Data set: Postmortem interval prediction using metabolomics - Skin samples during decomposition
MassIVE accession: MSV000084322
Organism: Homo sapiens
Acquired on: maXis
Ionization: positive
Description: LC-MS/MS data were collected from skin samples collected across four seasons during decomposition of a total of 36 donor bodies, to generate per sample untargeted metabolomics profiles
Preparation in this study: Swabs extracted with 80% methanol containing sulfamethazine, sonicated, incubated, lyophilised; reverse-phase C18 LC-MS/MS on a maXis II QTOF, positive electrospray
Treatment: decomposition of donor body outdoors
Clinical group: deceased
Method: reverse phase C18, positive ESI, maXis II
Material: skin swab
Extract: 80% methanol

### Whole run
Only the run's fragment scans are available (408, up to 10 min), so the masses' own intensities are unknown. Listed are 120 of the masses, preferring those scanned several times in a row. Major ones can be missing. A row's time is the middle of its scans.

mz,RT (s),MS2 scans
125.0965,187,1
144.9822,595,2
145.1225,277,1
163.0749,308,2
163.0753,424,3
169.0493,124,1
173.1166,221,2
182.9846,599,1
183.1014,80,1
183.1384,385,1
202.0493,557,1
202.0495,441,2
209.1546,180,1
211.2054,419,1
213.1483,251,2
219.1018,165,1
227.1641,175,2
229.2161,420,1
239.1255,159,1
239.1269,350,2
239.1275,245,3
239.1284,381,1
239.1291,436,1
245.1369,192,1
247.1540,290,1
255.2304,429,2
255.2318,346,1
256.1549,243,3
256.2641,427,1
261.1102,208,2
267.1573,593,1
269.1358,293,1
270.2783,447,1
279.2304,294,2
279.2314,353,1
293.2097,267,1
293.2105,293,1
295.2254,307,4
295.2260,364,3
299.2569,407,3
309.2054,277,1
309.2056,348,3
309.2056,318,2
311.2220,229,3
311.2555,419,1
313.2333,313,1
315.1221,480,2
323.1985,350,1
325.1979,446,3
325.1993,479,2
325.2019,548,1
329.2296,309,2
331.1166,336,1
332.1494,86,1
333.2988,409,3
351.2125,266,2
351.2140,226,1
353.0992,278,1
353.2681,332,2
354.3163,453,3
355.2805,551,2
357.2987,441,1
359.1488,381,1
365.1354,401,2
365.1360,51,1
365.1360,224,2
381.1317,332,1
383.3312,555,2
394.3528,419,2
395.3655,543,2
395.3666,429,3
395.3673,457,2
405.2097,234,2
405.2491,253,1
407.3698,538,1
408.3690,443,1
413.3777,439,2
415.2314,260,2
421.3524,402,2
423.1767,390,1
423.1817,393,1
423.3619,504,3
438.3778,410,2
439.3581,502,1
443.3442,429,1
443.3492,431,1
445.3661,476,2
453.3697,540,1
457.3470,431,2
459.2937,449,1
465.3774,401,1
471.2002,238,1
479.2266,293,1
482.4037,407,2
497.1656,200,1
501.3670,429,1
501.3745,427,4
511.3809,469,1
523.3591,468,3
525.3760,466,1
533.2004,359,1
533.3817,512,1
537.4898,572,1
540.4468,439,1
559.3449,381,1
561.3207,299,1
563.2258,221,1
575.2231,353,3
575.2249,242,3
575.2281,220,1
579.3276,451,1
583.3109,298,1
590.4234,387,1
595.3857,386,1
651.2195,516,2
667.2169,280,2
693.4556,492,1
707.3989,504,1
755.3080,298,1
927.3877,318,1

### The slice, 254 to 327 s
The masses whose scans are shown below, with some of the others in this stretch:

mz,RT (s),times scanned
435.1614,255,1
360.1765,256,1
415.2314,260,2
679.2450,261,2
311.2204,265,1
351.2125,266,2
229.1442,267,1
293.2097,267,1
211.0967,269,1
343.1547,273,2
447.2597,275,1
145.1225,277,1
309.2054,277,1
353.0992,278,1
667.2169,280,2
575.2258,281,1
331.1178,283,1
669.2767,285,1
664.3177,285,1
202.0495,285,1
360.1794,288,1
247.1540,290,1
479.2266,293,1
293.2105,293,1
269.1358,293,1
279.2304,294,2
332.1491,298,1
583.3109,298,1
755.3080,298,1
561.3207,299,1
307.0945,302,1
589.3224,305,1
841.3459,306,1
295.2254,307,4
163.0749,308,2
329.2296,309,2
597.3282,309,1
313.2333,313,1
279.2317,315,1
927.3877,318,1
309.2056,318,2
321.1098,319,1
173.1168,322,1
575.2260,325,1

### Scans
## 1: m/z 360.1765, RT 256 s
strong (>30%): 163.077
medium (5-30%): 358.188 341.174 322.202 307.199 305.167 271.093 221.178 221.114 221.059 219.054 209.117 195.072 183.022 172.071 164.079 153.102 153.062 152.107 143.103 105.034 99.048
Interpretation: [M+NH4]+ of C20H22O5; a weak lead is Di(propylene glycol) dibenzoate, CC(COCC(C)OC(=O)c1ccccc1)OC(=O)c1ccccc1 or something close to it. (p = 0.58).
Assigned peaks:
105.034 C7H5O+
152.107 C9H14NO+
163.077 C10H11O2+ (loss of C10H15NO3)
209.117 C12H17O3+ (loss of C8H9NO2)
Structure candidates for C20H22O5 [M+NH4]+, most likely first:
43% Di(propylene glycol) dibenzoate, CC(COCC(C)OC(=O)c1ccccc1)OC(=O)c1ccccc1
57% other

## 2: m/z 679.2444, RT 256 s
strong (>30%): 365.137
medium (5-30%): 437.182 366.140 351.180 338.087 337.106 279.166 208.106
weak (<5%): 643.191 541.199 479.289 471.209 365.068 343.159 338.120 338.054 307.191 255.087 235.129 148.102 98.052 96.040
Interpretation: Tentative composition C35H35N8O5S+. (p = 0.58).
Structure candidates for C35H34N8O5S [M+H]+, most likely first:
20% [C-]#[N+]C(=Cc1cc2c(s1)-c1ccc(N(C)CCOC(=O)NCc3ccc(COc4nc(N)nc5nc[nH]c45)cc3)cc1C2(C)C)C(=O)OC
5% COC(=O)C(C#N)=Cc1cc2c(s1)-c1ccc(N(C)CCOC(=O)NCc3ccc(COc4nc(N)nc5nc[nH]c45)cc3)cc1C2(C)C
75% other

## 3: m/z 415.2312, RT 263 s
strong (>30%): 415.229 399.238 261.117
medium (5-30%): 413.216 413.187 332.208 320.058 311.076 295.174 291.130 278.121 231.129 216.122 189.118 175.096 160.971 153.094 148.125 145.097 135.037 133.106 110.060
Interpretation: Tentative composition C21H35O8+. Another ion of the same compound would help confirm this. Some main peaks are unassigned, so the spectrum may be mixed.

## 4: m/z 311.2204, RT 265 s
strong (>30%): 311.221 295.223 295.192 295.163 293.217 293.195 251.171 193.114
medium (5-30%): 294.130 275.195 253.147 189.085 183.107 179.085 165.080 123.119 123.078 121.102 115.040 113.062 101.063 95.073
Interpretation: Composition C18H31O4+; not identified further. This scan alone may not settle the call. Some main peaks are unassigned, so the spectrum may be mixed.

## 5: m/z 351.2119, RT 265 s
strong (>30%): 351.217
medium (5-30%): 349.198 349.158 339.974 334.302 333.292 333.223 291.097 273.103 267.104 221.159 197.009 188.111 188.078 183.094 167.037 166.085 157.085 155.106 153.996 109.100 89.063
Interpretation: Tentative composition C20H31O5+. This scan alone may not settle the call.

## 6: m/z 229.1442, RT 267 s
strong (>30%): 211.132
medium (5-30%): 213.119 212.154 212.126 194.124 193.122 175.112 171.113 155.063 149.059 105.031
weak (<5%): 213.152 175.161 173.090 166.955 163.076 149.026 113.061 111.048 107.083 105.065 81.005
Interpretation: Composition C12H21O4+; not identified further. This scan alone may not settle the call. (p = 0.96).
Assigned peaks:
149.059 C9H9O2+
175.112 C12H15O+ (loss of 3 H2O)
193.122 C12H17O2+ (loss of 2 H2O)
211.132 C12H19O3+ (loss of H2O)

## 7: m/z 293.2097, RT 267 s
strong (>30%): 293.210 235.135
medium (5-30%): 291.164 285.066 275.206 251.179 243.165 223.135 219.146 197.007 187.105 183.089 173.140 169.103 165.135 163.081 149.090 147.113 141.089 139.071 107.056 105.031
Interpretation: Composition C18H29O3+; not identified further. This scan alone may not settle the call. Some main peaks are unassigned, so the spectrum may be mixed.

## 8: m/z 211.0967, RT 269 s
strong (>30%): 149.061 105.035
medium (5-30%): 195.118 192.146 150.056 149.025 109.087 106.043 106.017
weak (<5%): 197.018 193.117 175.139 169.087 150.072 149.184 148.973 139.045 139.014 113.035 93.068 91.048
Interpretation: [M+H]+ of C11H14O4, probably 2-(2-Hydroxyethoxy)ethyl benzoate, O=C(OCCOCCO)c1ccccc1. (p = 0.76). Class: Benzene and substituted derivatives. This scan alone may not settle the call.
Assigned peaks:
105.035 C7H5O+ benzoyl
149.025 C8H5O3+
149.061 C9H9O2+ (*CCOC(=O)c1ccccc1)
169.087 C9H13O3+ (loss of C2H2O)
Structure candidates for C11H14O4 [M+H]+, most likely first:
76% 2-(2-Hydroxyethoxy)ethyl benzoate, O=C(OCCOCCO)c1ccccc1
24% other

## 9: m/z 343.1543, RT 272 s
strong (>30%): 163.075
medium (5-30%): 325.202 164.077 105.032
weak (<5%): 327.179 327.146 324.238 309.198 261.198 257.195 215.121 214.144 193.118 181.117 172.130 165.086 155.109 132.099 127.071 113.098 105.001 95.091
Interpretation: [M+H]+ of C20H22O5, probably Di(propylene glycol) dibenzoate, CC(COCC(C)OC(=O)c1ccccc1)OC(=O)c1ccccc1. This scan alone may not settle the call. (p = 0.74).
Assigned peaks:
105.032 C7H5O+ benzoyl
163.075 C10H11O2+ (*CC(C)OC(=O)c1ccccc1)
Structure candidates for C20H22O5 [M+H]+, most likely first:
74% Di(propylene glycol) dibenzoate, CC(COCC(C)OC(=O)c1ccccc1)OC(=O)c1ccccc1
5% 2-(2-benzoyloxypropoxy)propyl benzoate, CC(COC(=O)c1ccccc1)OCC(C)OC(=O)c1ccccc1
21% other

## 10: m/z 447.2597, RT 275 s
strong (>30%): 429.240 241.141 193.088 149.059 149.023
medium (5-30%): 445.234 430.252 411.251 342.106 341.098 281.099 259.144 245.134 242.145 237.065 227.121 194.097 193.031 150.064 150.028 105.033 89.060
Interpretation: Tentative composition C22H39O9+.
Assigned peaks:
89.060 C4H9O2+
105.033 C7H5O+
149.023 C8H5O3+
149.059 C9H9O2+
193.088 C11H13O3+
245.134 C19H17+

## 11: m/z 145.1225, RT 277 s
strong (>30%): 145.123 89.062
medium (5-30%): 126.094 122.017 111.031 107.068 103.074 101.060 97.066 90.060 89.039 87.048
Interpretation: Tentative composition C8H17O2+.

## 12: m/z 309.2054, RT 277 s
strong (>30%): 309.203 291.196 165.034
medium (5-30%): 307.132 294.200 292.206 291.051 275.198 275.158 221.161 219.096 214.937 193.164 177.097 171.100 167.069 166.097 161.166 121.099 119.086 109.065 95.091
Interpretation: Tentative composition C18H29O4+.

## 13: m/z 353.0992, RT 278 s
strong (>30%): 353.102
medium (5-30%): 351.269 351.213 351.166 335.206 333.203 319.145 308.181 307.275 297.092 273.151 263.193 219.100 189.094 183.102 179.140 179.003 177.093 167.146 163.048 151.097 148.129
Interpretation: Tentative composition C18H18NaO6+. Another ion of the same compound would help confirm this.

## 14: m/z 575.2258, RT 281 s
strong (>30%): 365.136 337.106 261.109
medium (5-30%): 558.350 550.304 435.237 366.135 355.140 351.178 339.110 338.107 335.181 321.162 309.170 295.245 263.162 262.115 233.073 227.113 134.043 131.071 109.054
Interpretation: Likely formula C31H36O9 ([M+Na]+, ion C31H36NaO9+). (p = 0.74).
Assigned peaks:
131.071 C6H11O3+
227.113 C8H19O7+
261.109 C13H18NaO4+
295.245 C22H31+

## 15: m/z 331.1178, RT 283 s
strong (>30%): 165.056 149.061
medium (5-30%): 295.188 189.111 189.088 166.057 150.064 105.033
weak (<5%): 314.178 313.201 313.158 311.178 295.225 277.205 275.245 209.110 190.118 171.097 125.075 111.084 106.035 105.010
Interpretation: Likely formula C18H18O6 ([M+H]+, ion C18H19O6+). (p = 0.92). Class: Benzene and substituted derivatives. This scan alone may not settle the call.
Assigned peaks:
105.033 C7H5O+
149.061 C9H9O2+ (loss of C9H10O4)
165.056 C9H9O3+ (loss of C9H10O3)
Structure candidates for C18H18O6 [M+H]+, most likely first:
7% O=C(OCCOCCOC(=O)c1ccc(O)cc1)c1ccccc1 (in silico)
4% O=C(OCCOCCOC(=O)c1ccccc1O)c1ccccc1 (in silico)
89% other

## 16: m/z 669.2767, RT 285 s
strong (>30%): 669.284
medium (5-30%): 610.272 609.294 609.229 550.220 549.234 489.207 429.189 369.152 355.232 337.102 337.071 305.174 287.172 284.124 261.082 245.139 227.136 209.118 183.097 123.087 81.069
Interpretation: Formula candidates: C36H40F3N2O7+, score 0.81. The first would be C36H39F3N2O7 as [M+H]+. Assuming C36H40F3N2O7+: fragment formulas: 287.172 C15H22F3N2+, 81.069 C6H9+.

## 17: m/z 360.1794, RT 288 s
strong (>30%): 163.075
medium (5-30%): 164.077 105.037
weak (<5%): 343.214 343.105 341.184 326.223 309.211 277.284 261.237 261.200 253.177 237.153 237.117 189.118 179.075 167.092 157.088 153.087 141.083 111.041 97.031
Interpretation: [M+NH4]+ of C20H22O5; a weak lead is Di(propylene glycol) dibenzoate, CC(COCC(C)OC(=O)c1ccccc1)OC(=O)c1ccccc1 or something close to it. (p = 0.70). Class: Benzene and substituted derivatives.
Assigned peaks:
163.075 C10H11O2+ (loss of C10H15NO3)
Structure candidates for C20H22O5 [M+NH4]+, most likely first:
46% Di(propylene glycol) dibenzoate, CC(COCC(C)OC(=O)c1ccccc1)OC(=O)c1ccccc1
19% 2-(2-benzoyloxypropoxy)propyl benzoate, CC(COC(=O)c1ccccc1)OCC(C)OC(=O)c1ccccc1
9% 2-(1-benzoyloxypropan-2-yloxy)propyl benzoate, CC(COC(=O)c1ccccc1)OC(C)COC(=O)c1ccccc1
6% 3-(3-benzoyloxypropoxy)propyl benzoate, O=C(OCCCOCCCOC(=O)c1ccccc1)c1ccccc1
20% other

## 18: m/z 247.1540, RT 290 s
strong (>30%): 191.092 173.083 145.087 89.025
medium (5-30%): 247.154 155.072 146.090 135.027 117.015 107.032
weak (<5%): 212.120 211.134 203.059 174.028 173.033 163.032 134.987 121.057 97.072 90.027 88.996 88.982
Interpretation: [M+H]+ of C12H22O5, probably dibutyl (s)-malate, CCCCOC(=O)CC(O)C(=O)OCCCC. (p = 0.73).
Assigned peaks:
89.025 C3H5O3+ (loss of C9H18O2)
107.032 C3H7O4+ (loss of C9H16O)
145.087 C7H13O3+ (loss of C5H10O2)
173.083 C8H13O4+ (loss of C4H10O)
191.092 C8H15O5+ (loss of C4H8)
247.154 C12H23O5+ (precursor)
Structure candidates for C12H22O5 [M+H]+, most likely first:
73% dibutyl (s)-malate, CCCCOC(=O)CC(O)C(=O)OCCCC
27% other

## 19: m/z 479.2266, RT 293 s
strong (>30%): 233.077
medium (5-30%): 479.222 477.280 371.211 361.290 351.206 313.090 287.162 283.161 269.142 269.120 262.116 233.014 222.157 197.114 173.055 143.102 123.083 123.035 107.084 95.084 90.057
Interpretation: By mass alone: 90.057 C3H8NO2+.

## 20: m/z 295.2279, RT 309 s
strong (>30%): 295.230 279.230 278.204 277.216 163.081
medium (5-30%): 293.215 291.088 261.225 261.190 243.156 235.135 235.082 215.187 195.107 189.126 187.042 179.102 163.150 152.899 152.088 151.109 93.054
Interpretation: Composition C18H31O3+; not identified further. This scan alone may not settle the call. Some main peaks are unassigned, so the spectrum may be mixed.

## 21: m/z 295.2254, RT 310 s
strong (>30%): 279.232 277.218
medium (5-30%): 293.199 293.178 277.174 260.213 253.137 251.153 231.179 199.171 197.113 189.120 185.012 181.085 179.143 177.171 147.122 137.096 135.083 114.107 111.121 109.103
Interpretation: Composition C18H31O3+; not identified further.

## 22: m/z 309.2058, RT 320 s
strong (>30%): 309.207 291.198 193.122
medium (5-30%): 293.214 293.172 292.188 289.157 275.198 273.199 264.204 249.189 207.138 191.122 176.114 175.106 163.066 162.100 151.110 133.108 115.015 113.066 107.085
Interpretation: Tentative composition C18H29O4+. (p = 0.75).
Assigned peaks:
107.085 C8H11+
193.122 C12H17O2+ (loss of C6H12O2)
207.138 C13H19O2+ (loss of C5H10O2)
291.198 C18H27O3+ (loss of H2O)
293.172 C17H25O4+ (loss of CH4)
309.207 C18H29O4+ (precursor)
Structure candidates for C18H28O4 [M+H]+, most likely first:
44% C=CCC1OC2OC3(C)CCC4C(C)CCC(C1C)C24OO3
6% CC1C(C)C2OC1C1C3OC(C21)C(C1(O)CCCC1)C3CO
50% other

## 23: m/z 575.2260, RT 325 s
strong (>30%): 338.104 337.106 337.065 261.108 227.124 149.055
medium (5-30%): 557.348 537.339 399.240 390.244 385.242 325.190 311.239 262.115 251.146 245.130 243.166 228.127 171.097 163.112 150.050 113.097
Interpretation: Tentative composition C31H36NaO9+. This scan alone may not settle the call.

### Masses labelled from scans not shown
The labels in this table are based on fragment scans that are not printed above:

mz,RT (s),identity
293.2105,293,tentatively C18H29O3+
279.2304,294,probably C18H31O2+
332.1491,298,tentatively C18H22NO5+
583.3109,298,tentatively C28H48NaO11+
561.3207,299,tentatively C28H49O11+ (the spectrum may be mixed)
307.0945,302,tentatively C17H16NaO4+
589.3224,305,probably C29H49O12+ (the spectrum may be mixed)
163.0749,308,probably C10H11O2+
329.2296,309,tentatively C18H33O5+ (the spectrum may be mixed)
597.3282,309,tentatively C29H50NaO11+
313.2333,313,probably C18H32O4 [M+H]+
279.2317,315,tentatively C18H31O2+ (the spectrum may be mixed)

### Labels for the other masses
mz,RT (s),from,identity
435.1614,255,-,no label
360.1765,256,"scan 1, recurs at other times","tentatively Di(propylene glycol) dibenzoate or an isomer, C20H22O5 [M+NH4]+, usually a lab contaminant (perhaps background, or a peak's tail)"
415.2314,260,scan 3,tentatively C21H35O8+ (the spectrum may be mixed)
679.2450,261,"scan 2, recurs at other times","tentatively C35H35N8O5S+ (perhaps background, or a peak's tail)"
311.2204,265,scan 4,probably C18H31O4+ (the spectrum may be mixed)
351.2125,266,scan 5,tentatively C20H31O5+
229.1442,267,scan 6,probably C12H21O4+
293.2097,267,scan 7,probably C18H29O3+ (the spectrum may be mixed)
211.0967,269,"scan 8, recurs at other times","likely 2-(2-Hydroxyethoxy)ethyl benzoate, C11H14O4 [M+H]+, usually a lab contaminant (perhaps background, or a peak's tail)"
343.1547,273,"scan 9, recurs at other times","likely Di(propylene glycol) dibenzoate, C20H22O5 [M+H]+, usually a lab contaminant (perhaps background, or a peak's tail)"
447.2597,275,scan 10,tentatively C22H39O9+
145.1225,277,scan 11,tentatively C8H17O2+
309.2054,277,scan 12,tentatively C18H29O4+
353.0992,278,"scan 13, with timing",probably [M+Na]+ of the molecule that gives 331.1178 (C18H18O6)
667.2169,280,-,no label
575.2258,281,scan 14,probably C31H36O9 [M+Na]+
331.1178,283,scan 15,probably C18H18O6 [M+H]+
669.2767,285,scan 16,no label
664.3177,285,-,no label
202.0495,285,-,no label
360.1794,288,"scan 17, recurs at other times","tentatively Di(propylene glycol) dibenzoate or an isomer, C20H22O5 [M+NH4]+, usually a lab contaminant (perhaps background, or a peak's tail)"
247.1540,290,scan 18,"likely dibutyl (s)-malate, C12H22O5 [M+H]+, usually a lab contaminant"
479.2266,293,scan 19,no label
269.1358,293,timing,"probably [M+Na]+ of the molecule that gives 247.1540 (likely dibutyl (s)-malate), usually a lab contaminant"
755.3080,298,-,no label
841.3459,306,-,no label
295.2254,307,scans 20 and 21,probably C18H31O3+ (the spectrum may be mixed)
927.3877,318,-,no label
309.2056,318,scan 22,tentatively C18H29O4+
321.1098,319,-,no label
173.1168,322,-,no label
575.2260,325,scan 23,tentatively C31H36NaO9+

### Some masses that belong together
- At 283 s, 2 masses probably come from one molecule, C18H18O6: 331.1178 [M+H]+ and 353.0992 [M+Na]+.
- At 290 s, 2 masses probably come from one molecule, likely dibutyl (s)-malate (C12H22O5), usually a lab contaminant: 247.1540 [M+H]+ and 269.1358 [M+Na]+.